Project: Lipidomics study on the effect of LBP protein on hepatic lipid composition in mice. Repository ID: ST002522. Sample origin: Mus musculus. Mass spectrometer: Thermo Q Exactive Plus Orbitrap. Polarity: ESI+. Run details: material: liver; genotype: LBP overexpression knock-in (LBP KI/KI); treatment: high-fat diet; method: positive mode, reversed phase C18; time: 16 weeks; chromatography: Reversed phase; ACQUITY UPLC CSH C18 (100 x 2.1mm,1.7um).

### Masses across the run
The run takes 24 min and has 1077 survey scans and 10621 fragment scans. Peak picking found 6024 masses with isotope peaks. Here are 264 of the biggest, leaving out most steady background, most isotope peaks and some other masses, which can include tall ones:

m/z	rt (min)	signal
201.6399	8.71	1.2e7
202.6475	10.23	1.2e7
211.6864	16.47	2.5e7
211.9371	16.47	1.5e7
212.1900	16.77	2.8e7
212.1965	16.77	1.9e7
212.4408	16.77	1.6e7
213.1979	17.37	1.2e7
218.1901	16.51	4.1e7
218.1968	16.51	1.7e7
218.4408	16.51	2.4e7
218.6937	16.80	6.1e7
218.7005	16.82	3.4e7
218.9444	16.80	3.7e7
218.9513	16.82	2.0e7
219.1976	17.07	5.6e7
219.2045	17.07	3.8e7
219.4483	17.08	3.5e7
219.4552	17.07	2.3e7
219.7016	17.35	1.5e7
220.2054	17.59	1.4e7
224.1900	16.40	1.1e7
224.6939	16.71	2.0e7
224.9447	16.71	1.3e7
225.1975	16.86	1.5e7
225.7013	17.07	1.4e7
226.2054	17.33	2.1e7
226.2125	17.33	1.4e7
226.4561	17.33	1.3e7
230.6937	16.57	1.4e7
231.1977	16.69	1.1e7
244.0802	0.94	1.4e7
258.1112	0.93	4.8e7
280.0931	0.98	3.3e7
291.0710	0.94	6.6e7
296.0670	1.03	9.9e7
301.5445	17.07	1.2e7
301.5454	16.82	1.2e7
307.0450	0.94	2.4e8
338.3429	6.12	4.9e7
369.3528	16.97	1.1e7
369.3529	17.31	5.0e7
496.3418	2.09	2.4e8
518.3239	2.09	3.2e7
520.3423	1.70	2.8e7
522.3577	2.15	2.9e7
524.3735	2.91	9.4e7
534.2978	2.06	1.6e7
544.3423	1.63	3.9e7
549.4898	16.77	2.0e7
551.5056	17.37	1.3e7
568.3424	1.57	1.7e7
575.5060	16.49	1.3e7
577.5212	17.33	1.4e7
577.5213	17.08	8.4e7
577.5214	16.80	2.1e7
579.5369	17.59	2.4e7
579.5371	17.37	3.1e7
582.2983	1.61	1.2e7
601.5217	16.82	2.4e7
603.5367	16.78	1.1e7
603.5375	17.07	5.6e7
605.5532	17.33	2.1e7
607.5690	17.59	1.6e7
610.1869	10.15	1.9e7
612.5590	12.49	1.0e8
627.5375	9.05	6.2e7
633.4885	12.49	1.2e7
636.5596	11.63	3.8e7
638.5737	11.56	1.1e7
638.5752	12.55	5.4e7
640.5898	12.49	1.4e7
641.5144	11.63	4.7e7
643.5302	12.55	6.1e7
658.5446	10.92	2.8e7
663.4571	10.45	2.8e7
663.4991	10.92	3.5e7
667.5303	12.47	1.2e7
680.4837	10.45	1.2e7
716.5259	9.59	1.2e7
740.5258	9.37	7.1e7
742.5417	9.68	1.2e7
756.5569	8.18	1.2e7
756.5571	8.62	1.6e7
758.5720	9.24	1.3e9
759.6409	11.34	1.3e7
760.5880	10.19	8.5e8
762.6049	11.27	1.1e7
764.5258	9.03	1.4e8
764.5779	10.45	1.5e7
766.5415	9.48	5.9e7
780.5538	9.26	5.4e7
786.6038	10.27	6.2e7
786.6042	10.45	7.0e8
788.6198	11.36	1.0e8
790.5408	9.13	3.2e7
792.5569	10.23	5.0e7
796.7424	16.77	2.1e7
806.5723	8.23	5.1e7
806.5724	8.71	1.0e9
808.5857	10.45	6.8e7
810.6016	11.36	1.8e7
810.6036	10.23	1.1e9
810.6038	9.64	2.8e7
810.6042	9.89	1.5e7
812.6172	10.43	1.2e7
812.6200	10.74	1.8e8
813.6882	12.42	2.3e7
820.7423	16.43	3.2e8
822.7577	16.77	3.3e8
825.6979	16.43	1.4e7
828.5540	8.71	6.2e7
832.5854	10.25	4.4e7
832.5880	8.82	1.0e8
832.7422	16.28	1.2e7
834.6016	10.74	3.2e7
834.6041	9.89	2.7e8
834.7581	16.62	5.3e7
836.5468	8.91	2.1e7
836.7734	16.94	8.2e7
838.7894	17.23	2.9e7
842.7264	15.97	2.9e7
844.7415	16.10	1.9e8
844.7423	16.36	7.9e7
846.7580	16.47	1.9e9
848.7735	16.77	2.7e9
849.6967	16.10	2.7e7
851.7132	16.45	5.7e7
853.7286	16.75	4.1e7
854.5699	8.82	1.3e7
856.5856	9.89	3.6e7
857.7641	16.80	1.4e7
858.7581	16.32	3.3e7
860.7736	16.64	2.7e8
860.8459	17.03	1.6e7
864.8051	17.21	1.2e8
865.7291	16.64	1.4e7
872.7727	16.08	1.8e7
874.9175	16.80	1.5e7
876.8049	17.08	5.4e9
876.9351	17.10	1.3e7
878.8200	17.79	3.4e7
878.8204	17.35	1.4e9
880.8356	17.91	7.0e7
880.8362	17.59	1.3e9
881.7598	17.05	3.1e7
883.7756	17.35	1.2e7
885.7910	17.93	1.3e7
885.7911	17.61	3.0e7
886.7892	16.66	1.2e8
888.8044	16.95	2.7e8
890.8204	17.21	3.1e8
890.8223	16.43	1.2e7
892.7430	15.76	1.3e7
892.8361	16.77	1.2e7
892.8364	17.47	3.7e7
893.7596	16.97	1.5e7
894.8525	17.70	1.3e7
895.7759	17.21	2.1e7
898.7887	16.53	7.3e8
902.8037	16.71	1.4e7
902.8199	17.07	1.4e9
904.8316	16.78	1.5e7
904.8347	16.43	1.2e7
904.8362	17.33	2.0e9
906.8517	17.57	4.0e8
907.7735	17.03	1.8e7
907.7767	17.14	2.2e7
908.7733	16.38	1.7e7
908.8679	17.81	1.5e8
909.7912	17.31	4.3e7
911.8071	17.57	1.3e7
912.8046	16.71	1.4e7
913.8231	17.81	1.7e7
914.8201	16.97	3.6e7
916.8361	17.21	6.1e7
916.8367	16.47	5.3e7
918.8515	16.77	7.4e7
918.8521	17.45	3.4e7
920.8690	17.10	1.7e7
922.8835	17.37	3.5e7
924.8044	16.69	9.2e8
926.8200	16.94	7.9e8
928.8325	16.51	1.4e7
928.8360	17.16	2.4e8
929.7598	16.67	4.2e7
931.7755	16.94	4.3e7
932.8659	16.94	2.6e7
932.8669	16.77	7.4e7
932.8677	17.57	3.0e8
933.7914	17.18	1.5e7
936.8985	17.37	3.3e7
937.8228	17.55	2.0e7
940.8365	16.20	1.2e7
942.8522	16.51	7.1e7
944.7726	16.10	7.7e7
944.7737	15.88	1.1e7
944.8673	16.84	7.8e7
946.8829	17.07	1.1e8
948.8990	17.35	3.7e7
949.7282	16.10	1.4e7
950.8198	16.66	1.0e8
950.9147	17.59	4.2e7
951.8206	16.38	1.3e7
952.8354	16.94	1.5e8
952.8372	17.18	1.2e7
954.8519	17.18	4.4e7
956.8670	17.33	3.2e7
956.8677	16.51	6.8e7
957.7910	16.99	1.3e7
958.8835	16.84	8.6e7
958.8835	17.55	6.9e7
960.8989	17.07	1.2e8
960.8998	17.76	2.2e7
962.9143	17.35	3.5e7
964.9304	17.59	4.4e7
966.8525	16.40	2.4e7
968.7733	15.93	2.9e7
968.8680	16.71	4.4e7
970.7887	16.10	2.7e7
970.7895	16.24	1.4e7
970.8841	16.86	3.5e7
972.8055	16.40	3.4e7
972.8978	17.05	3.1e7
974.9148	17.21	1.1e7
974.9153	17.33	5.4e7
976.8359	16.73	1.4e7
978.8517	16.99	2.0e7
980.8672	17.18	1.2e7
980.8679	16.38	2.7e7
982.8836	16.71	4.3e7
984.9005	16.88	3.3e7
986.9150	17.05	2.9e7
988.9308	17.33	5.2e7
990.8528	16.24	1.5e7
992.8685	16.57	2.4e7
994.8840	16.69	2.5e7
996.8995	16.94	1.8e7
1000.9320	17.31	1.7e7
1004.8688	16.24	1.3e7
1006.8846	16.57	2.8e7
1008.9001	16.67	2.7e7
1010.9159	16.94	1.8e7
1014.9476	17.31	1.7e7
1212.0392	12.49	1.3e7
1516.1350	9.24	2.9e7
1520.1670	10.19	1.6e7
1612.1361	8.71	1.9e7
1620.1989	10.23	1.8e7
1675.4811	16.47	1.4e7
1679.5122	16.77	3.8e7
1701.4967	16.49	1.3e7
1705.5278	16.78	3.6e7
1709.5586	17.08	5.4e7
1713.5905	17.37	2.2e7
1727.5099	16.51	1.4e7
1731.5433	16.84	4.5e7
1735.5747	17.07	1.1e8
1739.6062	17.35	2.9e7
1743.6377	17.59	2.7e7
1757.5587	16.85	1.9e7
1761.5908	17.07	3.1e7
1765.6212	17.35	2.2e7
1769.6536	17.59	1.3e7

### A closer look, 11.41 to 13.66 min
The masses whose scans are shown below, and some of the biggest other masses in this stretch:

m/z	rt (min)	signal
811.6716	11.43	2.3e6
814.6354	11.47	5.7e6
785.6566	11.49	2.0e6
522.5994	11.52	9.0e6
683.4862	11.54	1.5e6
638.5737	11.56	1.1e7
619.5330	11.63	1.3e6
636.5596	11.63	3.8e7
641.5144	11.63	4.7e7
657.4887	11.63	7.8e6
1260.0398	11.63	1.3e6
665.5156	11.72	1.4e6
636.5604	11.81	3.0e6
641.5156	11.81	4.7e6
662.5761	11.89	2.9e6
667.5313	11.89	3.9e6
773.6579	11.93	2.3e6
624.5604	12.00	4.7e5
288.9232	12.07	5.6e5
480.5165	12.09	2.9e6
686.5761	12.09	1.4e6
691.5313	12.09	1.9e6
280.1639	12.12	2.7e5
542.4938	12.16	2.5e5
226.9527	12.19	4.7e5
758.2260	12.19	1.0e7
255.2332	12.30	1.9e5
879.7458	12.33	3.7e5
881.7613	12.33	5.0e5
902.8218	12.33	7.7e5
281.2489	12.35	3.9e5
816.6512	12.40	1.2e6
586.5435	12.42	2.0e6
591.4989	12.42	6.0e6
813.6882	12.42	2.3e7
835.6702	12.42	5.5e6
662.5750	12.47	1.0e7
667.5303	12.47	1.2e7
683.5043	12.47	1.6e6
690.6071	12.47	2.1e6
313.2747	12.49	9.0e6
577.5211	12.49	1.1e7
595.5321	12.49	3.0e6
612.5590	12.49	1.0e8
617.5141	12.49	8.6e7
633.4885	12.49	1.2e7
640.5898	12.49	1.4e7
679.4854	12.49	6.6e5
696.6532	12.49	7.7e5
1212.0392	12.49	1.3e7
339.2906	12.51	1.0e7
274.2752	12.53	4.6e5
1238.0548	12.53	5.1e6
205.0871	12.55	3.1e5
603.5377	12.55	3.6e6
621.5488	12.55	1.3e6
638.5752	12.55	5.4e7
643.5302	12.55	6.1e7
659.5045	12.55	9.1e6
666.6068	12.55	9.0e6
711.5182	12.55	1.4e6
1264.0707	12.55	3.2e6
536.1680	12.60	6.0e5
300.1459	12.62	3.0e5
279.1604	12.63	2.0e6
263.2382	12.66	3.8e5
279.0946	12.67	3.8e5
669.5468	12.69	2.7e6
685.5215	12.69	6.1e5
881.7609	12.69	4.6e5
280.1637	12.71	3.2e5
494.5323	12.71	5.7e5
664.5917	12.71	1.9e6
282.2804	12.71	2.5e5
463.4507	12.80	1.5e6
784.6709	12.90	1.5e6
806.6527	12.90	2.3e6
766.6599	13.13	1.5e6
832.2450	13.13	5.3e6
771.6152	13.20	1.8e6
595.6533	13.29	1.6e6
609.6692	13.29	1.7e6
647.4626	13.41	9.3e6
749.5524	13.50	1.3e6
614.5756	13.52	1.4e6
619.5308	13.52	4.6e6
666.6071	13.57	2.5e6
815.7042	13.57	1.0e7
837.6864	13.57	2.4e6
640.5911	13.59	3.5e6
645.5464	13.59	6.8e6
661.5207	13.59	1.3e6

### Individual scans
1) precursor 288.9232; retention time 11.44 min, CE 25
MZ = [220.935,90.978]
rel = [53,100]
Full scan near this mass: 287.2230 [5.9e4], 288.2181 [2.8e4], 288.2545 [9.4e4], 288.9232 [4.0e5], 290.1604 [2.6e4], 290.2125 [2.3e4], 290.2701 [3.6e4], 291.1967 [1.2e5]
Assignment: Likely inorganic or metal-containing ion.

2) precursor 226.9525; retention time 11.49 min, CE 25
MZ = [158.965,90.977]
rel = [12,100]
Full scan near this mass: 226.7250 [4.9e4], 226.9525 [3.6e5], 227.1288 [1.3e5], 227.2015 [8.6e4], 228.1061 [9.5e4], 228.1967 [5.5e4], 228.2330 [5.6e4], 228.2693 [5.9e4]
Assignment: Likely salt cluster ion. The spectrum may be mixed.

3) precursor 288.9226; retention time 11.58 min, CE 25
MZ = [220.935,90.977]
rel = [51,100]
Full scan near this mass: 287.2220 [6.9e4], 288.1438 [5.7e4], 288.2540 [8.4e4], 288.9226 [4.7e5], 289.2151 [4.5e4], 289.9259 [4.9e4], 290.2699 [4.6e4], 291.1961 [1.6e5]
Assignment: Likely inorganic or metal-containing ion.

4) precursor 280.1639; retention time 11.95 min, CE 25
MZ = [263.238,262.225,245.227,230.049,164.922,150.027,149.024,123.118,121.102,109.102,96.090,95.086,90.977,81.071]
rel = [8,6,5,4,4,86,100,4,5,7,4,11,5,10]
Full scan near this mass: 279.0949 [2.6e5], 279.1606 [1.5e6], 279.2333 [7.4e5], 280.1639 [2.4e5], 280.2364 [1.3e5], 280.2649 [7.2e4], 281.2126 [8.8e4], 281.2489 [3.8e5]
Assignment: Likely formula C16H22O4 ([M+H]+, ion C16H23O4+). Class: Benzene and substituted derivatives. The selected precursor is its M+1 isotope peak. The spectrum may be mixed.

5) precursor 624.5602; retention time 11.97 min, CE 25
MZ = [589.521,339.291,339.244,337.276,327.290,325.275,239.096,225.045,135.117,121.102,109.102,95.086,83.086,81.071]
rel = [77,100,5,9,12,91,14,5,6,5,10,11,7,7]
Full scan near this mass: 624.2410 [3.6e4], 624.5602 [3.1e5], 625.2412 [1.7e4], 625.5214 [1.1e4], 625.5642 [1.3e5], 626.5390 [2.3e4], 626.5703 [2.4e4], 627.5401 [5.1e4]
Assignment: Fragments are those of a diacylglycerol. Mass fits DG 17:1_18:1, C38H70O5, as [M+NH4]+.
Peak assignments: 81.071: C6H9+; 83.086: C6H11+; 95.086: C7H11+; 109.102: C8H13+; 135.117: C10H15+; 337.276: C21H37O3+

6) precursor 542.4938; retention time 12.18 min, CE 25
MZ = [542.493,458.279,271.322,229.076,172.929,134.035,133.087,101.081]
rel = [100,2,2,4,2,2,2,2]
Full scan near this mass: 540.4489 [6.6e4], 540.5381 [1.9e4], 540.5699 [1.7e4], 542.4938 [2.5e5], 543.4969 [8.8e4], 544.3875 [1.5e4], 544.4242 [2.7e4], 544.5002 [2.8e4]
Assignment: The ion is C34H65NNaO2+. This ion alone may not settle the call.

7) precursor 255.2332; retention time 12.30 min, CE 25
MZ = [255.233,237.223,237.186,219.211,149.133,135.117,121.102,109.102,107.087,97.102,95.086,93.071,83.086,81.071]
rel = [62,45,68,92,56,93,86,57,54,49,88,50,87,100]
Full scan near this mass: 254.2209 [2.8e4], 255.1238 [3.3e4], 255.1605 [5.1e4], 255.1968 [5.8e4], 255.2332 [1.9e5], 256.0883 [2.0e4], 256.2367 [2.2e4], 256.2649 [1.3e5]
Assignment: The ion is C16H31O2+. Class: Fatty Acyls.
Peak assignments: 81.071: C6H9+; 83.086: C6H11+; 93.071: C7H9+; 95.086: C7H11+; 97.102: C7H13+; 107.087: C8H11+; 109.102: C8H13+; 135.117: C10H15+; 237.223: C16H29O+ loss of H2O; 255.233: precursor

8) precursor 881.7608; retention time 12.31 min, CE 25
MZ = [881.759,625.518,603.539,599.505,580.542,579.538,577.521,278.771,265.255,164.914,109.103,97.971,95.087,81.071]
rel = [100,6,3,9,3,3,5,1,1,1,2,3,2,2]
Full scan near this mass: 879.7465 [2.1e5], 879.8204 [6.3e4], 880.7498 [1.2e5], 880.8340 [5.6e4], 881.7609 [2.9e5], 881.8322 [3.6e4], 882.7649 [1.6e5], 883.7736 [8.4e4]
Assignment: Likely formula C55H102O6 ([M+Na]+, ion C55H102NaO6+). Class: Glycerolipids.
Peak assignments: 81.071: C6H9+; 95.087: C7H11+; 109.103: C8H13+; 265.255: C18H33O+; 577.521: C35H70NaO4+; 599.505: C37H68NaO4+; 881.759: precursor

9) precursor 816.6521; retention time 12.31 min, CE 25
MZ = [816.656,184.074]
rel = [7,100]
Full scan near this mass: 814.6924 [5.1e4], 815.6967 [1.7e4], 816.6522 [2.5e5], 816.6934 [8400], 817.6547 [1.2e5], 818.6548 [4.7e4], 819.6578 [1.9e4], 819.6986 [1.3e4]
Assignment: Likely formula C46H90NO8P ([M+H]+, ion C46H91NO8P+). Class: Glycerophospholipids.
Peak assignments: 184.074: C5H15NO4P+; 816.656: precursor

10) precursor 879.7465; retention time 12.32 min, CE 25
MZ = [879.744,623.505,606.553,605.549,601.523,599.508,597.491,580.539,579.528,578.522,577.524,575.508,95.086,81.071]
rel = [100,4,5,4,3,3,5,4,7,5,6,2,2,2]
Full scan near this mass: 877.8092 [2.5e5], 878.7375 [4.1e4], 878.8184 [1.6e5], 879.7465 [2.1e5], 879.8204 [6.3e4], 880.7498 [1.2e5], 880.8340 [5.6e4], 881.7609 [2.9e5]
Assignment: Fragments with one fitting formula: 95.086 C7H11+, 81.071 C6H9+. No confident formula. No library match.

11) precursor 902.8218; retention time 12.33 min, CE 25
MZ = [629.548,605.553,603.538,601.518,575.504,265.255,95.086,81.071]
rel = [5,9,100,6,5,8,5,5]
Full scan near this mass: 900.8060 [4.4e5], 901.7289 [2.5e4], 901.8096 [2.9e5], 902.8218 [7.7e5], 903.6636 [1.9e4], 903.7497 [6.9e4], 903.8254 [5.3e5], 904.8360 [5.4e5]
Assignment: [M+NH4]+ of TG 54:3, C57H104O6 (rule-based lipid annotation).
Peak assignments: 81.071: C6H9+; 95.086: C7H11+; 265.255: C18H33O+; 603.538: C39H71O4+

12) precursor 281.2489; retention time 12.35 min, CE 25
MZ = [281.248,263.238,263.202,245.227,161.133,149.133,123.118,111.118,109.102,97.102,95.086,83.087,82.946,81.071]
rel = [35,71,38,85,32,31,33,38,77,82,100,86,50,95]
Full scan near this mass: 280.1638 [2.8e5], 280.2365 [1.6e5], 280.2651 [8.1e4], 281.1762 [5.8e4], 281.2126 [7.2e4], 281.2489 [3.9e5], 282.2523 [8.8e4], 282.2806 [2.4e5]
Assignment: The ion is C18H33O2+. Class: Fatty Acyls.
Peak assignments: 81.071: C6H9+; 83.087: C6H11+; 95.086: C7H11+; 97.102: C7H13+; 109.102: C8H13+; 111.118: C8H15+; 123.118: C9H15+; 149.133: C11H17+; 263.238: C18H31O+ loss of H2O; 281.248: precursor

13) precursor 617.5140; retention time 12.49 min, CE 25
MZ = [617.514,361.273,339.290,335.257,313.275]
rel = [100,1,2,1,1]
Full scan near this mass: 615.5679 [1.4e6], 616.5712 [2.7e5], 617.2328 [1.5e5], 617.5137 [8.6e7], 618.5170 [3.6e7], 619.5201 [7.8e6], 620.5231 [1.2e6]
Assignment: Tentative composition C37H70NaO5+.
Peak assignments: 335.257: C19H36NaO3+; 339.290: C19H40NaO3+; 361.273: C21H38NaO3+; 617.514: precursor

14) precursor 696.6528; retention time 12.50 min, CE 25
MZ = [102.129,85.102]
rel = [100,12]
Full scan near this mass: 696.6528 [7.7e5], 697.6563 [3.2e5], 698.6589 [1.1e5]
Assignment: Tentative composition C43H86NO5+.
Peak assignments: 85.102: C6H13+; 102.129: C6H16N+

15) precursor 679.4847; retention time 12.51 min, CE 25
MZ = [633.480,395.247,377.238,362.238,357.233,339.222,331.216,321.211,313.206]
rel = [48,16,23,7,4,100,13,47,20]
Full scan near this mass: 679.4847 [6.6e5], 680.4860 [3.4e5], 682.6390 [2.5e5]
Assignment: Mass differences fit CH2O2 to 633.480. Formula candidates: C38H68N2O6P+, score 0.58. Top candidate: [M+H]+ of C38H67N2O6P. Under C38H68N2O6P+: assigned ions: 633.480 C37H66N2O4P+, 357.233 C18H34N2O3P+, 331.216 C16H32N2O3P+. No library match.

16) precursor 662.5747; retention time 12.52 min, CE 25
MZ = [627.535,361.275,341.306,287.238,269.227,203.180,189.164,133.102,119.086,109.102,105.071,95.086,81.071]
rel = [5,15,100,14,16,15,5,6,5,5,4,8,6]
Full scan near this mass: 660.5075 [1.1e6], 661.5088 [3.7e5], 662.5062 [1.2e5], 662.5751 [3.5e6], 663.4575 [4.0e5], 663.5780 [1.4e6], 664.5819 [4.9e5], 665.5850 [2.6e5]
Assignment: Tentative composition C39H77NNaO5+. This ion alone may not settle the call.

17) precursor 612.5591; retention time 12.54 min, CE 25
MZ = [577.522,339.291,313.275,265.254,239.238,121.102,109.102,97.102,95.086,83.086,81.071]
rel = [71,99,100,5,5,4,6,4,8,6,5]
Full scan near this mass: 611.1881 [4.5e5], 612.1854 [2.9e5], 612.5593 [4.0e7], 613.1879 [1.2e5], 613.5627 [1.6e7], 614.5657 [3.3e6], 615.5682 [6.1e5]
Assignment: Comes out with scan 13, and together they fit one molecule, C37H70O5, as [M+Na]+ there and [M+NH4]+ here. diacylglycerol; DG 16:0_18:1; C37H70O5; [M+NH4]+.
Peak assignments: 81.071: C6H9+; 83.086: C6H11+; 95.086: C7H11+; 97.102: C7H13+; 109.102: C8H13+; 265.254: C18H33O+

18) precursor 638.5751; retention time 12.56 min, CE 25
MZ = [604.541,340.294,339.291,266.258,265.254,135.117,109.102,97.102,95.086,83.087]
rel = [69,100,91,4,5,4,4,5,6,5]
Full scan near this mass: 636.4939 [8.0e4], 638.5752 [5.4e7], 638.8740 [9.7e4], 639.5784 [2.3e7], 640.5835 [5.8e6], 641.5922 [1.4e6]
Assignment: The ion is C39H76NO5+.

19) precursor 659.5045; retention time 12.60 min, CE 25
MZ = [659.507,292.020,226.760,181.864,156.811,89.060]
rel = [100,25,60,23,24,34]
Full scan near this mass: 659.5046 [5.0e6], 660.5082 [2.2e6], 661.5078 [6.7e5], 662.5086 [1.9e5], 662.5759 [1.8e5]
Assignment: Elutes with scan 18, and the two masses fit one molecule, C39H72O5, as [M+NH4]+ there and [M+K]+ here. So this ion is probably C39H72KO5+.

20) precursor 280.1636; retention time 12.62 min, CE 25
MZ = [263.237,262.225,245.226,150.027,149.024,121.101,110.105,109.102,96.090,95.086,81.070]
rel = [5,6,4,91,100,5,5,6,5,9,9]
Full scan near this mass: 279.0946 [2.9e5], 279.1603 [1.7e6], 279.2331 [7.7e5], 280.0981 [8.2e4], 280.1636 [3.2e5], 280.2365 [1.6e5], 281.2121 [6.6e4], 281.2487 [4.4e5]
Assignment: Likely formula C16H22O4 ([M+H]+, ion C16H23O4+). Class: Benzene and substituted derivatives. The selected precursor is its M+1 isotope peak.

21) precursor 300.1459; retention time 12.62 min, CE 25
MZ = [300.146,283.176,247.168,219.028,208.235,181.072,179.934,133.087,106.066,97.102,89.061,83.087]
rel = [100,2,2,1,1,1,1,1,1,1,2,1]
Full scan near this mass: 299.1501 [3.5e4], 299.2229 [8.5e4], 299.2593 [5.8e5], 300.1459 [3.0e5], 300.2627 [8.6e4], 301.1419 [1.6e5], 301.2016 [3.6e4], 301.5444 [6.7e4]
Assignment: Tentative composition C14H22NO6+. This spectrum alone may not be enough to confirm it.
Peak assignments: 83.087: C6H11+; 89.061: C4H9O2+; 97.102: C7H13+; 106.066: C7H8N+; 133.087: C6H13O3+; 181.072: C6H13O6+; 300.146: precursor

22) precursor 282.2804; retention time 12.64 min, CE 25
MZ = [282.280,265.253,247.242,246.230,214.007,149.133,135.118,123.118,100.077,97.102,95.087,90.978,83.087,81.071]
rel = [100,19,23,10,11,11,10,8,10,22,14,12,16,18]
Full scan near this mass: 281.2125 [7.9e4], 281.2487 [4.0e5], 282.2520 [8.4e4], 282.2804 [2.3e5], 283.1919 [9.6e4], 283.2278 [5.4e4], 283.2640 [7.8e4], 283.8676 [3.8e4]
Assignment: The ion is C18H36NO+. Class: Fatty Acyls.
Peak assignments: 81.071: C6H9+; 83.087: C6H11+; 95.087: C7H11+; 97.102: C7H13+; 100.077: C5H10NO+; 123.118: C9H15+; 135.118: C10H15+; 149.133: C11H17+; 282.280: precursor

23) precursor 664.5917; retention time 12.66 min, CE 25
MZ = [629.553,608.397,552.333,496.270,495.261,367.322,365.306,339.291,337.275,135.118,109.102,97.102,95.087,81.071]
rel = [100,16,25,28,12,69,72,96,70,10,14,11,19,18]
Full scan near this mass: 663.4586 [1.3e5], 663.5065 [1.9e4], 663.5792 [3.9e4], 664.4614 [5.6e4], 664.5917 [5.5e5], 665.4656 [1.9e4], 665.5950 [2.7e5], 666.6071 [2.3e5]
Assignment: [M+NH4]+ of DG 38:3, C41H74O5 (rule-based lipid annotation). Sum composition; the individual chains are not resolved.
Peak assignments: 81.071: C6H9+; 95.087: C7H11+; 97.102: C7H13+; 109.102: C8H13+; 135.118: C10H15+; 629.553: C41H73O4+ loss of H2O + NH3

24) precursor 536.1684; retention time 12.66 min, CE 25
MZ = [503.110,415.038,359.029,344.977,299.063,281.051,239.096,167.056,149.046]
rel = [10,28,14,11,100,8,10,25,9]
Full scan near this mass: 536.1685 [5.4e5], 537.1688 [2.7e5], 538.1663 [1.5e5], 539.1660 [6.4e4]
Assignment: Likely siloxane background ion.

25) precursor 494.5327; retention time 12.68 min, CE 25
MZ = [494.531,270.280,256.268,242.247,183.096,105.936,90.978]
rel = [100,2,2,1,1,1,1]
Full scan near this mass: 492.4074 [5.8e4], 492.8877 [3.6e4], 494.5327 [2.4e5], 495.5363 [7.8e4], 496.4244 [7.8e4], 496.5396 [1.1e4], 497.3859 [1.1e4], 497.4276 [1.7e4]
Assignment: Tentative composition C33H68NO+. A better scan would help confirm this.

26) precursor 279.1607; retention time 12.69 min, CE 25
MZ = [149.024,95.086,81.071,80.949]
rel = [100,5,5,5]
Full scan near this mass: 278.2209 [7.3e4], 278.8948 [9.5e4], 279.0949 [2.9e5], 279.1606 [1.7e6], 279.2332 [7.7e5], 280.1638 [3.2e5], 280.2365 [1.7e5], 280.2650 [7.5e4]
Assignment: Likely formula C16H22O4 ([M+H]+, ion C16H23O4+). Class: Benzene and substituted derivatives.
Peak assignments: 81.071: C6H9+; 95.086: C7H11+; 149.024: C8H5O3+

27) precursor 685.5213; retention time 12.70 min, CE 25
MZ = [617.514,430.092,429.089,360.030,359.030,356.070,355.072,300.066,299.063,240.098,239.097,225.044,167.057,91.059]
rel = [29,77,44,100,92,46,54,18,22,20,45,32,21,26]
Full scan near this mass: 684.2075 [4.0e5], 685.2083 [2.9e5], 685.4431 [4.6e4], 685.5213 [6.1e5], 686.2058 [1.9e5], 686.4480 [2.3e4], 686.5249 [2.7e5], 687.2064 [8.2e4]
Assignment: Appears at about the same time as scan 23, and together they fit one molecule, C41H74O5, as [M+NH4]+ there and [M+K]+ here. Without that clue: Likely siloxane background ion.

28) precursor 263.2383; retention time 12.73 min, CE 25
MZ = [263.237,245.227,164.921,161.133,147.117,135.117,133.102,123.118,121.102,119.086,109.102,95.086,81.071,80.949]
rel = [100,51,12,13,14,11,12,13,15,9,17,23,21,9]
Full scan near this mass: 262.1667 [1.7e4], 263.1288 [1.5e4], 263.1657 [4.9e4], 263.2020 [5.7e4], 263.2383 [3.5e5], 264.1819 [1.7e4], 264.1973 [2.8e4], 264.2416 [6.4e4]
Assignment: Fragments with one fitting formula: 123.118 C9H15+, 109.102 C8H13+, 95.086 C7H11+, 81.071 C6H9+. No confident formula. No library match.

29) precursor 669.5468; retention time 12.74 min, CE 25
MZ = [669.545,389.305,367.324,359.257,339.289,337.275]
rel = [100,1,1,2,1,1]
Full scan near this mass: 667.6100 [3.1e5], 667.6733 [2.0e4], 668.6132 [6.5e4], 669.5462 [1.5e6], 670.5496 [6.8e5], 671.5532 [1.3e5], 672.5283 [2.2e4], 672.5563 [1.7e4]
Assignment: Elutes with scan 23, and the two masses fit one molecule, C41H74O5, as [M+NH4]+ there and [M+Na]+ here. The ion is then C41H74NaO5+.
Peak assignments: 339.289: C19H40NaO3+; 367.324: C23H43O3+; 389.305: C23H42NaO3+; 669.545: precursor

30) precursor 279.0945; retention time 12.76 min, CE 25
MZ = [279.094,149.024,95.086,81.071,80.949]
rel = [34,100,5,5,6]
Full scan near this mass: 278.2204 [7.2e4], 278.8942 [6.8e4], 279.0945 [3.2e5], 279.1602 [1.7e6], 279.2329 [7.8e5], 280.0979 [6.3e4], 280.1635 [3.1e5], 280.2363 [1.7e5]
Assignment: The ion is C18H16OP+. Much of the strong signal is not assigned to this ion. The spectrum may be mixed.

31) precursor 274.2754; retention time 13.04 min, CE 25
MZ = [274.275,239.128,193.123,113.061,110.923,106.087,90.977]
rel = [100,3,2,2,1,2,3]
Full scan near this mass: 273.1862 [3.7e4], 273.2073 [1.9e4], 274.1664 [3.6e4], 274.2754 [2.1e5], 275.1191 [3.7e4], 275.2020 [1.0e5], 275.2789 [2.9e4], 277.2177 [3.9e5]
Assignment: Tentative composition C16H36NO2+.

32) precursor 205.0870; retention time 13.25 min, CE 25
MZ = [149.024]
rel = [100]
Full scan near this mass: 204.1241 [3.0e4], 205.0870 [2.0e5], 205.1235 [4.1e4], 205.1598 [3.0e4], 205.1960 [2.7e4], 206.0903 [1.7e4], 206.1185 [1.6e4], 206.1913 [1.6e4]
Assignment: The ion is C12H13O3+.
Peak assignments: 149.024: C8H5O3+ loss of C4H8
Possible structures for C12H14O4 [M+H-H2O]+ (probability): Diethyl phthalate, CCOC(=O)c1ccccc1C(=O)OCC 29%; not listed 71%

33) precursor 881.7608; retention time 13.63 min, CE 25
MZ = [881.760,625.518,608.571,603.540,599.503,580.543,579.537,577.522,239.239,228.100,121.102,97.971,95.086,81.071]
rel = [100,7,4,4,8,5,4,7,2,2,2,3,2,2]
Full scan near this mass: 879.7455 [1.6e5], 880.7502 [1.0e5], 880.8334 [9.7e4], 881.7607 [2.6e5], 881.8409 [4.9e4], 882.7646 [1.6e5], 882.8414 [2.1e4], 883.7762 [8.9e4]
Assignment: The ion is C55H102NaO6+.

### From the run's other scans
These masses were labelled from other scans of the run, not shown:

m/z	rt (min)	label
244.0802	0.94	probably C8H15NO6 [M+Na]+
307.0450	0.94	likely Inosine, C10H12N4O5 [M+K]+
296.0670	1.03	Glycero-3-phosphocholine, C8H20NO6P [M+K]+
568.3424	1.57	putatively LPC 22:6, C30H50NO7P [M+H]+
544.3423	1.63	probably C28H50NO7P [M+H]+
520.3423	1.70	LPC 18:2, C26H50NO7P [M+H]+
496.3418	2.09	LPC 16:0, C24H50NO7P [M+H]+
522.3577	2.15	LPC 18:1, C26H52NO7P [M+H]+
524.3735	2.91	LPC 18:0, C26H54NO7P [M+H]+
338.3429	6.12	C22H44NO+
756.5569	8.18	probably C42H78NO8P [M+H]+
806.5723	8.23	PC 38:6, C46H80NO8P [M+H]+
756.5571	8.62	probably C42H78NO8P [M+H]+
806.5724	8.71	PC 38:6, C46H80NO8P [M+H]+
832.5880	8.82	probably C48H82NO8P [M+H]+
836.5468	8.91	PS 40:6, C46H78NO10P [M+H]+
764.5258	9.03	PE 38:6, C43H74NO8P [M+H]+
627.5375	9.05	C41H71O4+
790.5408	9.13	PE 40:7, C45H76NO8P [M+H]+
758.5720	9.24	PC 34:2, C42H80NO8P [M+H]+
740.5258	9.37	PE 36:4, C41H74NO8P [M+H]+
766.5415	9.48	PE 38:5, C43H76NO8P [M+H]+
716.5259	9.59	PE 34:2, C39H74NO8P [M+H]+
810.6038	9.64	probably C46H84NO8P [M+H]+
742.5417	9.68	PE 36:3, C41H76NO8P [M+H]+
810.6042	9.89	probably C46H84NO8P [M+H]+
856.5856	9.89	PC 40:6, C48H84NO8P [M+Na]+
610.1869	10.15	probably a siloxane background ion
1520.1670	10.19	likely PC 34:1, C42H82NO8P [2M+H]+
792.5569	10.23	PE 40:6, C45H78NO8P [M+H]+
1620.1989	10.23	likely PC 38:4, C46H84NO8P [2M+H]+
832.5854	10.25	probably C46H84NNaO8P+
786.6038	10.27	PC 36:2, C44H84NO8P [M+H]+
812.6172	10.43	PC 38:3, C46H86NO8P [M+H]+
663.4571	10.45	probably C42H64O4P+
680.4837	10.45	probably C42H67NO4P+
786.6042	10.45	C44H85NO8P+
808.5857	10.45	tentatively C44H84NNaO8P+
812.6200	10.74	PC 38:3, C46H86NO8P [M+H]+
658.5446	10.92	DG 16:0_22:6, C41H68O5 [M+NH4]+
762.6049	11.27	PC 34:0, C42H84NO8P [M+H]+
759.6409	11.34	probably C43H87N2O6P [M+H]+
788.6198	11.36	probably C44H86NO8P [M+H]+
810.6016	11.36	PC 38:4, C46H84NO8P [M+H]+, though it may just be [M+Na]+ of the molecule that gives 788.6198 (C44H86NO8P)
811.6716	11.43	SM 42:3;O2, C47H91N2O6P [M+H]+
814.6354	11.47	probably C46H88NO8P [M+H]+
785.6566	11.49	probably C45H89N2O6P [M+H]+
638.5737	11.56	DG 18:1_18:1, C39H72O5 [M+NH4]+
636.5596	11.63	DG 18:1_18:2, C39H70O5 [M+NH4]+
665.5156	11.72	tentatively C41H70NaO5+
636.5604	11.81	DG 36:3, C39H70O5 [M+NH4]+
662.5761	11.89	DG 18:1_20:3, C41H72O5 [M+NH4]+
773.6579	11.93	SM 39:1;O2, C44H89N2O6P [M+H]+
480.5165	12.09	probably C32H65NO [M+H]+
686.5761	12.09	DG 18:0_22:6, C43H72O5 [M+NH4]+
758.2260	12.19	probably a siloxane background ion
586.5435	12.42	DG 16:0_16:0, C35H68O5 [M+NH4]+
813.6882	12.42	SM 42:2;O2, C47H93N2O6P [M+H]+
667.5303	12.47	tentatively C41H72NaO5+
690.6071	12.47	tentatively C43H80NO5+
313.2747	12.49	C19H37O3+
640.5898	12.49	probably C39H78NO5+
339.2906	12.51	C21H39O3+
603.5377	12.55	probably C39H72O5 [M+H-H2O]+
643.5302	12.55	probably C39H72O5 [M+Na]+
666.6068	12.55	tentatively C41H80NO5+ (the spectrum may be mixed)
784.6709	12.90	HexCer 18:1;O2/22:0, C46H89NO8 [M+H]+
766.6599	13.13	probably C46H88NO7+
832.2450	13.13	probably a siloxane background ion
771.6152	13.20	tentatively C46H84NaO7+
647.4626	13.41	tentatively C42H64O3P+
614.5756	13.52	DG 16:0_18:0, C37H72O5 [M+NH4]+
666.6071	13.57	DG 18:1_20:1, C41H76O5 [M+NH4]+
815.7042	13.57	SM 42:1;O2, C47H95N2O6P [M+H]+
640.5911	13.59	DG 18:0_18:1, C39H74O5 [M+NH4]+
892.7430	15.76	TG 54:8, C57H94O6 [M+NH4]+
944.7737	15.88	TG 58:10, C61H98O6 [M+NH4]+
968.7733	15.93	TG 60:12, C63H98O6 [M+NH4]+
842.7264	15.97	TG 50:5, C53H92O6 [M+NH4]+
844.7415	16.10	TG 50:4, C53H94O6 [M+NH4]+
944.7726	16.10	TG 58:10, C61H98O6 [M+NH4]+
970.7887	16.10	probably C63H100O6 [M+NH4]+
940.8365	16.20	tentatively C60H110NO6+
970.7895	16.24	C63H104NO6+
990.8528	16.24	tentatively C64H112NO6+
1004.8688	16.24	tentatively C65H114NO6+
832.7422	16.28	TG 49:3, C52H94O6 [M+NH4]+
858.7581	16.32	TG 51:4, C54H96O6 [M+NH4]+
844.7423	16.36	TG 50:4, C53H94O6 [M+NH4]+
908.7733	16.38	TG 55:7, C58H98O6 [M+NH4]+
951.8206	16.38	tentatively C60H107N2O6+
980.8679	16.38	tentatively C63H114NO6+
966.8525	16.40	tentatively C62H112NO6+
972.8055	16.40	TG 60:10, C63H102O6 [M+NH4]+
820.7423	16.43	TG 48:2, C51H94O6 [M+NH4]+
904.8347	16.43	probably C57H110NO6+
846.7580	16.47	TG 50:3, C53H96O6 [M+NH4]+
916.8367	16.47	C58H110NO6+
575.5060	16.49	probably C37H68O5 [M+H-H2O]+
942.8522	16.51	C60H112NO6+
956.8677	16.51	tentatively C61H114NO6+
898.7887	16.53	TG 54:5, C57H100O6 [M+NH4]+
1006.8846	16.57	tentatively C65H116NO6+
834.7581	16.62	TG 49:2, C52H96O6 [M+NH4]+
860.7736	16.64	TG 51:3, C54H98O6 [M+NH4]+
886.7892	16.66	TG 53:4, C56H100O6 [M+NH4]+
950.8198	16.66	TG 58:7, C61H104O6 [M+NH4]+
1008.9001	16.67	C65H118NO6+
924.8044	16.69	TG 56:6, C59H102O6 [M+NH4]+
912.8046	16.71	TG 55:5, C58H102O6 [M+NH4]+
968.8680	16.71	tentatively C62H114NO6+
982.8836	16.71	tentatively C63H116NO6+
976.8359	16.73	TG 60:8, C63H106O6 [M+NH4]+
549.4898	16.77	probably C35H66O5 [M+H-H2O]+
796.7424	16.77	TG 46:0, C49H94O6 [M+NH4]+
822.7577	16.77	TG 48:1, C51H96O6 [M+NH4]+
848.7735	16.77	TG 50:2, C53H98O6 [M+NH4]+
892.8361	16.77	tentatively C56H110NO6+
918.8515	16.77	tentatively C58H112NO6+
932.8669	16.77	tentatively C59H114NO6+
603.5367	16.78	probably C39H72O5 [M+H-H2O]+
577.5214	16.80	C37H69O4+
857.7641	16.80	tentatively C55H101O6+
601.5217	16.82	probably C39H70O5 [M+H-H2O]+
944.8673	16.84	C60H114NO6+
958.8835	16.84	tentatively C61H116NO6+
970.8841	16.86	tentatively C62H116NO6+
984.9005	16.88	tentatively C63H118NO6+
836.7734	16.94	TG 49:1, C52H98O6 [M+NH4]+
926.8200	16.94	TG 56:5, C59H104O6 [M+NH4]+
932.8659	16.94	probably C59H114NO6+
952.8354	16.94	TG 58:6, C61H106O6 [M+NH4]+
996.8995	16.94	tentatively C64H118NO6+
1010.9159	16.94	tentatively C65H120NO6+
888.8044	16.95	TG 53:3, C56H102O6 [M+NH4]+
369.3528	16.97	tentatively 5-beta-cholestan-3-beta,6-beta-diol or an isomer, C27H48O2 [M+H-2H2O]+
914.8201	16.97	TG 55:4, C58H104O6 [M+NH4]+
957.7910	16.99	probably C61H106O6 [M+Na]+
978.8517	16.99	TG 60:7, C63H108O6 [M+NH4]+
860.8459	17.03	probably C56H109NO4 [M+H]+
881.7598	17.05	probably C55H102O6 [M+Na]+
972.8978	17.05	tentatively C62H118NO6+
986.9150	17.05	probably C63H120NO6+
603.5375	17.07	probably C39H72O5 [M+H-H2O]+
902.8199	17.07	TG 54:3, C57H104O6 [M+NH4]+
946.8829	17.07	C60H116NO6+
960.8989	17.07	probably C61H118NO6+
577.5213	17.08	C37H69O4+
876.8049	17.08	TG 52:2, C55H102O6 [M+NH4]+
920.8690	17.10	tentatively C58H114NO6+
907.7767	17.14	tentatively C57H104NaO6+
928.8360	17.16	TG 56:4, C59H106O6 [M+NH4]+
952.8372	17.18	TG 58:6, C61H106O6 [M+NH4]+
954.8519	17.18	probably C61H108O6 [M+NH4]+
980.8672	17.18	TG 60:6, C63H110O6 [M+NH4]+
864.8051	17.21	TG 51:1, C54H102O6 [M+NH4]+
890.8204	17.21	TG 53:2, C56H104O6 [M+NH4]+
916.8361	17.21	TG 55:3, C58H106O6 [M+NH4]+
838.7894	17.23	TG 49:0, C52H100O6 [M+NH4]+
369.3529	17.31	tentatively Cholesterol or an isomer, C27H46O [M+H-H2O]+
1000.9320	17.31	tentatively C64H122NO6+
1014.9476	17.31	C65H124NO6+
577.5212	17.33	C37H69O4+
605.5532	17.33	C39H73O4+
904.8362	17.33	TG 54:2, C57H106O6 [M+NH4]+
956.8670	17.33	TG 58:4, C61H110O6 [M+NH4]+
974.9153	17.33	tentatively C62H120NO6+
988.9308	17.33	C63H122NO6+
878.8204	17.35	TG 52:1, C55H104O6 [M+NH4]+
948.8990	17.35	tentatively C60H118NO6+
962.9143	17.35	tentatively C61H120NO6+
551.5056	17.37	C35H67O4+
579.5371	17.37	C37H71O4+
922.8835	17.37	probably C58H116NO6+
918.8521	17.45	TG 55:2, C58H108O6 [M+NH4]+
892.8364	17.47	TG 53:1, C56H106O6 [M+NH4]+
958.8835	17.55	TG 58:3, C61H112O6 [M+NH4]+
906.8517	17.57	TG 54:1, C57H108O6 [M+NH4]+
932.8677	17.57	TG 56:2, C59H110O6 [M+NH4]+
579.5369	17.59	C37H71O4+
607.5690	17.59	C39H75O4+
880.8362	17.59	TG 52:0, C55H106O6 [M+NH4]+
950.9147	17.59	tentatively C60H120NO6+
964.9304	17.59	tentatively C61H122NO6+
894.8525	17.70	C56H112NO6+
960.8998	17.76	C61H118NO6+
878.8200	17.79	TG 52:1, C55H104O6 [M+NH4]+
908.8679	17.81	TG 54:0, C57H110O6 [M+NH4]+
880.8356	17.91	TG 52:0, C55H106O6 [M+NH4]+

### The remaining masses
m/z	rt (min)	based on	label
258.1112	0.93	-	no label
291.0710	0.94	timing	probably [M+Na]+ of the molecule that gives 307.0450 (likely Inosine)
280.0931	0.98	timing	probably [M+Na]+ of the molecule that gives 296.0670 (Glycero-3-phosphocholine)
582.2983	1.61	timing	probably [M+K]+ of the molecule that gives 544.3423 (C28H50NO7P)
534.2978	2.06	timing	probably [M+K]+ of the molecule that gives 496.3418 (LPC 16:0)
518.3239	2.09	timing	probably [M+Na]+ of the molecule that gives 496.3418 (LPC 16:0)
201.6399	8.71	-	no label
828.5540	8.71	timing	probably [M+Na]+ of the molecule that gives 806.5724 (PC 38:6)
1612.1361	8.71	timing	probably [2M+H]+ of the molecule that gives 806.5724 (PC 38:6)
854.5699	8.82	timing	probably [M+Na]+ of the molecule that gives 832.5880 (C48H82NO8P)
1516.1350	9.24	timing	probably [2M+H]+ of the molecule that gives 758.5720 (PC 34:2)
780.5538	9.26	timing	probably [M+Na]+ of the molecule that gives 758.5720 (PC 34:2)
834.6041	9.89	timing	probably [M+H]+ of the molecule that gives 856.5856 (PC 40:6)
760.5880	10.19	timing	probably [M+H]+ of the molecule that gives 1520.1670 (likely PC 34:1)
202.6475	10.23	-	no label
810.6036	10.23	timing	probably [M+H]+ of the molecule that gives 1620.1989 (likely PC 38:4)
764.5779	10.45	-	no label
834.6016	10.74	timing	probably [M+Na]+ of the molecule that gives 812.6200 (PC 38:3)
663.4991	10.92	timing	probably [M+Na]+ of the molecule that gives 658.5446 (DG 16:0_22:6)
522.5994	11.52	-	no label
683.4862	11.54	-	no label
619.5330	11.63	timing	probably [M+H]+ of the molecule that gives 636.5596 (DG 18:1_18:2)
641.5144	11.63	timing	probably [M+Na]+ of the molecule that gives 636.5596 (DG 18:1_18:2)
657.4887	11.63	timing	probably [M+K]+ of the molecule that gives 636.5596 (DG 18:1_18:2)
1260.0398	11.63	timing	probably [2M+Na]+ of the molecule that gives 636.5596 (DG 18:1_18:2)
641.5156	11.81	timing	probably [M+Na]+ of the molecule that gives 636.5604 (DG 36:3)
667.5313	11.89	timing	probably [M+Na]+ of the molecule that gives 662.5761 (DG 18:1_20:3)
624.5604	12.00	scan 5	DG 17:1_18:1, C38H70O5 [M+NH4]+
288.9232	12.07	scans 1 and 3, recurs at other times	probably an inorganic or metal-containing ion (perhaps background, or a peak's tail)
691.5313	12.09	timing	probably [M+Na]+ of the molecule that gives 686.5761 (DG 18:0_22:6)
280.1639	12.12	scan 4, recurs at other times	perhaps an isotope peak of C16H23O4+ (perhaps background, or a peak's tail)
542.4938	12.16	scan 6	probably C34H65NNaO2+
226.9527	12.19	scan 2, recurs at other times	probably a salt cluster ion (perhaps background, or a peak's tail)
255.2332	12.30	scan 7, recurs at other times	C16H31O2+ (perhaps background, or a peak's tail)
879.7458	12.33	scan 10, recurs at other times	no label (perhaps background, or a peak's tail)
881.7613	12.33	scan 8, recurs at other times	probably C55H102O6 [M+Na]+ (perhaps background, or a peak's tail)
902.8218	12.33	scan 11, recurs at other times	TG 54:3, C57H104O6 [M+NH4]+ (perhaps background, or a peak's tail)
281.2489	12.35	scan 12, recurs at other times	C18H33O2+ (perhaps background, or a peak's tail)
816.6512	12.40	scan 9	probably C46H90NO8P [M+H]+
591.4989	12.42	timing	probably [M+Na]+ of the molecule that gives 586.5435 (DG 16:0_16:0)
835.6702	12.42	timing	probably [M+Na]+ of the molecule that gives 813.6882 (SM 42:2;O2)
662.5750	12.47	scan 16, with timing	tentatively C39H77NNaO5+, though it may just be [M+NH4]+ of the molecule that gives 667.5303 (tentatively C41H72O5)
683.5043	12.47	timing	probably [M+K]+ of the molecule that gives 667.5303 (tentatively C41H72O5)
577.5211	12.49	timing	probably [M+H-H2O]+ of the molecule that gives 612.5590 (DG 16:0_18:1)
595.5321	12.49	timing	probably [M+H]+ of the molecule that gives 612.5590 (DG 16:0_18:1)
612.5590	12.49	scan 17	DG 16:0_18:1, C37H70O5 [M+NH4]+
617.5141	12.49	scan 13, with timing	probably [M+Na]+ of the molecule that gives 612.5590 (DG 16:0_18:1)
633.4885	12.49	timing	probably [M+K]+ of the molecule that gives 612.5590 (DG 16:0_18:1)
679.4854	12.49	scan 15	no label
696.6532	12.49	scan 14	tentatively C43H86NO5+
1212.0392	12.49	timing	probably [2M+Na]+ of the molecule that gives 612.5590 (DG 16:0_18:1)
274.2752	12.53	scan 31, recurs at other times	tentatively C16H36NO2+ (perhaps background, or a peak's tail)
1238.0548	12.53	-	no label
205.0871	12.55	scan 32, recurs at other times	C12H13O3+ (perhaps background, or a peak's tail)
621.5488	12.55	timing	probably [M+H]+ of the molecule that gives 643.5302 (C39H72O5)
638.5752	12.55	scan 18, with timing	probably [M+NH4]+ of the molecule that gives 643.5302 (C39H72O5)
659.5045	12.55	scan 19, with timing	probably [M+K]+ of the molecule that gives 643.5302 (C39H72O5)
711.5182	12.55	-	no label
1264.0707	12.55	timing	probably [2M+Na]+ of the molecule that gives 643.5302 (C39H72O5)
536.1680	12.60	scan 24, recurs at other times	probably a siloxane background ion (perhaps background, or a peak's tail)
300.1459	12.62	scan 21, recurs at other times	tentatively C14H22NO6+ (perhaps background, or a peak's tail)
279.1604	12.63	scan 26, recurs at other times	probably C16H22O4 [M+H]+ (perhaps background, or a peak's tail)
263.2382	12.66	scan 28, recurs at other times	no label (perhaps background, or a peak's tail)
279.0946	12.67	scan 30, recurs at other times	probably C18H16OP+ (the spectrum may be mixed) (perhaps background, or a peak's tail)
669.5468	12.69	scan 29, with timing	probably [M+Na]+ of the molecule that gives 664.5917 (DG 38:3)
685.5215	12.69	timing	probably [M+K]+ of the molecule that gives 664.5917 (DG 38:3)
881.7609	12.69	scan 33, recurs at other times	probably C55H102NaO6+ (perhaps background, or a peak's tail)
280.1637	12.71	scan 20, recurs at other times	perhaps an isotope peak of C16H23O4+ (perhaps background, or a peak's tail)
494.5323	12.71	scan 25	tentatively C33H68NO+
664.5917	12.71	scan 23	DG 38:3, C41H74O5 [M+NH4]+
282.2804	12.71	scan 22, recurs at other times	C18H36NO+ (perhaps background, or a peak's tail)
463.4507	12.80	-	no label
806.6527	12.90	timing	probably [M+Na]+ of the molecule that gives 784.6709 (HexCer 18:1;O2/22:0)
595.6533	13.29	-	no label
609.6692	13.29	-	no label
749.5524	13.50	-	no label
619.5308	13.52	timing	probably [M+Na]+ of the molecule that gives 614.5756 (DG 16:0_18:0)
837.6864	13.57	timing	probably [M+Na]+ of the molecule that gives 815.7042 (SM 42:1;O2)
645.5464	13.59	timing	probably [M+Na]+ of the molecule that gives 640.5911 (DG 18:0_18:1)
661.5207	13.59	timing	probably [M+K]+ of the molecule that gives 640.5911 (DG 18:0_18:1)
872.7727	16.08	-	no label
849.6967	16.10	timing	probably [M+Na]+ of the molecule that gives 844.7415 (TG 50:4)
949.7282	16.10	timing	probably [M+Na]+ of the molecule that gives 944.7726 (TG 58:10)
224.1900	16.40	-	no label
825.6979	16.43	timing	probably [M+Na]+ of the molecule that gives 820.7423 (TG 48:2)
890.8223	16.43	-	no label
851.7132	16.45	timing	probably [M+Na]+ of the molecule that gives 846.7580 (TG 50:3)
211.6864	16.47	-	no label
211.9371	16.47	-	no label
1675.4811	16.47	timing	probably [2M+NH4]+ of the molecule that gives 846.7580 (TG 50:3)
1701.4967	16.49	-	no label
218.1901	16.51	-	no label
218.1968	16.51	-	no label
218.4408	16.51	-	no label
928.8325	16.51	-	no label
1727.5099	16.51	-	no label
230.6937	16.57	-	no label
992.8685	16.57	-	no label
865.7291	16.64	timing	probably [M+Na]+ of the molecule that gives 860.7736 (TG 51:3)
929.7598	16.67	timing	probably [M+Na]+ of the molecule that gives 924.8044 (TG 56:6)
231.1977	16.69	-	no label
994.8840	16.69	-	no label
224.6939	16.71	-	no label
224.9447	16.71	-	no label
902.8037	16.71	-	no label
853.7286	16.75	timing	probably [M+Na]+ of the molecule that gives 848.7735 (TG 50:2)
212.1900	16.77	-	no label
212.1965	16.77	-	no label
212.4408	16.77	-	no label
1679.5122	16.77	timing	probably [2M+NH4]+ of the molecule that gives 848.7735 (TG 50:2)
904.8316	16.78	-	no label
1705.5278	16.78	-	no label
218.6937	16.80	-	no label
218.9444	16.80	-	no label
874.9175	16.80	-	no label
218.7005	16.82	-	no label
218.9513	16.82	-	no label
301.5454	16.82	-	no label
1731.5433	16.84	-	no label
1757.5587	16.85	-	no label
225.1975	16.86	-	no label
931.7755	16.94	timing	probably [M+Na]+ of the molecule that gives 926.8200 (TG 56:5)
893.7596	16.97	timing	probably [M+Na]+ of the molecule that gives 888.8044 (TG 53:3)
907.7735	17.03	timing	probably [M+Na]+ of the molecule that gives 902.8199 (TG 54:3)
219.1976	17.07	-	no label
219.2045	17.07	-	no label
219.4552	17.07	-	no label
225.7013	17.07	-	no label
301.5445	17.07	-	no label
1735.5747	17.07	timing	probably [2M+NH4]+ of the molecule that gives 876.8049 (TG 52:2)
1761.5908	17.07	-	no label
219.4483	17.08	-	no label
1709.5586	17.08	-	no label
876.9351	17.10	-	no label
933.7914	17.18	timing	probably [M+Na]+ of the molecule that gives 928.8360 (TG 56:4)
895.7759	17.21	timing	probably [M+Na]+ of the molecule that gives 890.8204 (TG 53:2)
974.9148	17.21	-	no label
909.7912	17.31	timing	probably [M+Na]+ of the molecule that gives 904.8362 (TG 54:2)
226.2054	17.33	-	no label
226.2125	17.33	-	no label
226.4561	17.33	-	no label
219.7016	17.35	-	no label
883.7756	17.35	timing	probably [M+Na]+ of the molecule that gives 878.8204 (TG 52:1)
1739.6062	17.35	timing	probably [2M+NH4]+ of the molecule that gives 878.8204 (TG 52:1)
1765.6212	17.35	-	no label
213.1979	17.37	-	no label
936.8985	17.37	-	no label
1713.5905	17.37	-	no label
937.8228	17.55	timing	probably [M+Na]+ of the molecule that gives 932.8677 (TG 56:2)
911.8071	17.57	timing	probably [M+Na]+ of the molecule that gives 906.8517 (TG 54:1)
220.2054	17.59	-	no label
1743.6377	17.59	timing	probably [2M+NH4]+ of the molecule that gives 880.8362 (TG 52:0)
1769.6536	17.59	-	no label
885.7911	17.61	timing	probably [M+Na]+ of the molecule that gives 880.8362 (TG 52:0)
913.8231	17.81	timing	probably [M+Na]+ of the molecule that gives 908.8679 (TG 54:0)
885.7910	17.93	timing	probably [M+Na]+ of the molecule that gives 880.8356 (TG 52:0)

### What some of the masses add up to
- At 0.94 min, 2 masses probably come from one molecule, likely Inosine (C10H12N4O5): 307.0450 [M+K]+ and 291.0710 [M+Na]+.
- At 1.03 min, 2 masses probably come from one molecule, Glycero-3-phosphocholine (C8H20NO6P): 296.0670 [M+K]+ and 280.0931 [M+Na]+.
- At 1.63 min, 2 masses probably come from one molecule, C28H50NO7P: 544.3423 [M+H]+ and 582.2983 [M+K]+.
- At 2.09 min, 3 masses probably come from one molecule, LPC 16:0 (C24H50NO7P): 496.3418 [M+H]+, 518.3239 [M+Na]+ and 534.2978 [M+K]+.
- At 8.71 min, 3 masses probably come from one molecule, PC 38:6 (C46H80NO8P): 806.5724 [M+H]+, 828.5540 [M+Na]+ and 1612.1361 [2M+H]+.
- At 8.82 min, 2 masses probably come from one molecule, C48H82NO8P: 832.5880 [M+H]+ and 854.5699 [M+Na]+.
- At 9.24 min, 3 masses probably come from one molecule, PC 34:2 (C42H80NO8P): 758.5720 [M+H]+, 780.5538 [M+Na]+ and 1516.1350 [2M+H]+.
- At 9.89 min, 2 masses probably come from one molecule, PC 40:6 (C48H84NO8P): 856.5856 [M+Na]+ and 834.6041 [M+H]+.
- At 10.19 min, 2 masses probably come from one molecule, likely PC 34:1 (C42H82NO8P): 1520.1670 [2M+H]+ and 760.5880 [M+H]+.
- At 10.23 min, 2 masses probably come from one molecule, likely PC 38:4 (C46H84NO8P): 1620.1989 [2M+H]+ and 810.6036 [M+H]+.
- At 10.74 min, 2 masses probably come from one molecule, PC 38:3 (C46H86NO8P): 812.6200 [M+H]+ and 834.6016 [M+Na]+.
- At 10.92 min, 2 masses probably come from one molecule, DG 16:0_22:6 (C41H68O5): 658.5446 [M+NH4]+ and 663.4991 [M+Na]+.
- At 11.63 min, 5 masses probably come from one molecule, DG 18:1_18:2 (C39H70O5): 636.5596 [M+NH4]+, 619.5330 [M+H]+, 641.5144 [M+Na]+, 657.4887 [M+K]+ and 1260.0398 [2M+Na]+.
- At 11.81 min, 2 masses probably come from one molecule, DG 36:3 (C39H70O5): 636.5604 [M+NH4]+ and 641.5156 [M+Na]+.
- At 11.89 min, 2 masses probably come from one molecule, DG 18:1_20:3 (C41H72O5): 662.5761 [M+NH4]+ and 667.5313 [M+Na]+.
- At 12.09 min, 2 masses probably come from one molecule, DG 18:0_22:6 (C43H72O5): 686.5761 [M+NH4]+ and 691.5313 [M+Na]+.
- At 12.42 min, 2 masses probably come from one molecule, SM 42:2;O2 (C47H93N2O6P): 813.6882 [M+H]+ and 835.6702 [M+Na]+.
- At 12.42 min, 2 masses probably come from one molecule, DG 16:0_16:0 (C35H68O5): 586.5435 [M+NH4]+ and 591.4989 [M+Na]+.
- At 12.47 min, 2 masses probably come from one molecule, C41H72O5: 667.5303 [M+Na]+ and 683.5043 [M+K]+.
- At 12.49 min, 6 masses probably come from one molecule, DG 16:0_18:1 (C37H70O5): 612.5590 [M+NH4]+, 595.5321 [M+H]+, 617.5141 [M+Na]+, 633.4885 [M+K]+, 577.5211 [M+H-H2O]+ and 1212.0392 [2M+Na]+.
- At 12.55 min, 5 masses probably come from one molecule, C39H72O5: 643.5302 [M+Na]+, 621.5488 [M+H]+, 638.5752 [M+NH4]+, 659.5045 [M+K]+ and 1264.0707 [2M+Na]+.
- At 12.71 min, 3 masses probably come from one molecule, DG 38:3 (C41H74O5): 664.5917 [M+NH4]+, 669.5468 [M+Na]+ and 685.5215 [M+K]+.
- At 12.90 min, 2 masses probably come from one molecule, HexCer 18:1;O2/22:0 (C46H89NO8): 784.6709 [M+H]+ and 806.6527 [M+Na]+.
- At 13.52 min, 2 masses probably come from one molecule, DG 16:0_18:0 (C37H72O5): 614.5756 [M+NH4]+ and 619.5308 [M+Na]+.
- At 13.57 min, 2 masses probably come from one molecule, SM 42:1;O2 (C47H95N2O6P): 815.7042 [M+H]+ and 837.6864 [M+Na]+.
- At 13.59 min, 3 masses probably come from one molecule, DG 18:0_18:1 (C39H74O5): 640.5911 [M+NH4]+, 645.5464 [M+Na]+ and 661.5207 [M+K]+.
- At 16.10 min, 2 masses probably come from one molecule, TG 50:4 (C53H94O6): 844.7415 [M+NH4]+ and 849.6967 [M+Na]+.
- At 16.10 min, 2 masses probably come from one molecule, TG 58:10 (C61H98O6): 944.7726 [M+NH4]+ and 949.7282 [M+Na]+.
- At 16.43 min, 2 masses probably come from one molecule, TG 48:2 (C51H94O6): 820.7423 [M+NH4]+ and 825.6979 [M+Na]+.
- At 16.47 min, 3 masses probably come from one molecule, TG 50:3 (C53H96O6): 846.7580 [M+NH4]+, 851.7132 [M+Na]+ and 1675.4811 [2M+NH4]+.
- At 16.64 min, 2 masses probably come from one molecule, TG 51:3 (C54H98O6): 860.7736 [M+NH4]+ and 865.7291 [M+Na]+.
- At 16.69 min, 2 masses probably come from one molecule, TG 56:6 (C59H102O6): 924.8044 [M+NH4]+ and 929.7598 [M+Na]+.
- At 16.77 min, 3 masses probably come from one molecule, TG 50:2 (C53H98O6): 848.7735 [M+NH4]+, 853.7286 [M+Na]+ and 1679.5122 [2M+NH4]+.
- At 16.94 min, 2 masses probably come from one molecule, TG 56:5 (C59H104O6): 926.8200 [M+NH4]+ and 931.7755 [M+Na]+.
- At 16.95 min, 2 masses probably come from one molecule, TG 53:3 (C56H102O6): 888.8044 [M+NH4]+ and 893.7596 [M+Na]+.
- At 17.07 min, 2 masses probably come from one molecule, TG 54:3 (C57H104O6): 902.8199 [M+NH4]+ and 907.7735 [M+Na]+.
- At 17.08 min, 2 masses probably come from one molecule, TG 52:2 (C55H102O6): 876.8049 [M+NH4]+ and 1735.5747 [2M+NH4]+.
- At 17.16 min, 2 masses probably come from one molecule, TG 56:4 (C59H106O6): 928.8360 [M+NH4]+ and 933.7914 [M+Na]+.
- At 17.21 min, 2 masses probably come from one molecule, TG 53:2 (C56H104O6): 890.8204 [M+NH4]+ and 895.7759 [M+Na]+.
- At 17.33 min, 2 masses probably come from one molecule, TG 54:2 (C57H106O6): 904.8362 [M+NH4]+ and 909.7912 [M+Na]+.
- At 17.35 min, 3 masses probably come from one molecule, TG 52:1 (C55H104O6): 878.8204 [M+NH4]+, 883.7756 [M+Na]+ and 1739.6062 [2M+NH4]+.
- At 17.57 min, 2 masses probably come from one molecule, TG 54:1 (C57H108O6): 906.8517 [M+NH4]+ and 911.8071 [M+Na]+.
- At 17.57 min, 2 masses probably come from one molecule, TG 56:2 (C59H110O6): 932.8677 [M+NH4]+ and 937.8228 [M+Na]+.
- At 17.59 min, 3 masses probably come from one molecule, TG 52:0 (C55H106O6): 880.8362 [M+NH4]+, 885.7911 [M+Na]+ and 1743.6377 [2M+NH4]+.
- At 17.81 min, 2 masses probably come from one molecule, TG 54:0 (C57H110O6): 908.8679 [M+NH4]+ and 913.8231 [M+Na]+.
- At 17.91 min, 2 masses probably come from one molecule, TG 52:0 (C55H106O6): 880.8356 [M+NH4]+ and 885.7910 [M+Na]+.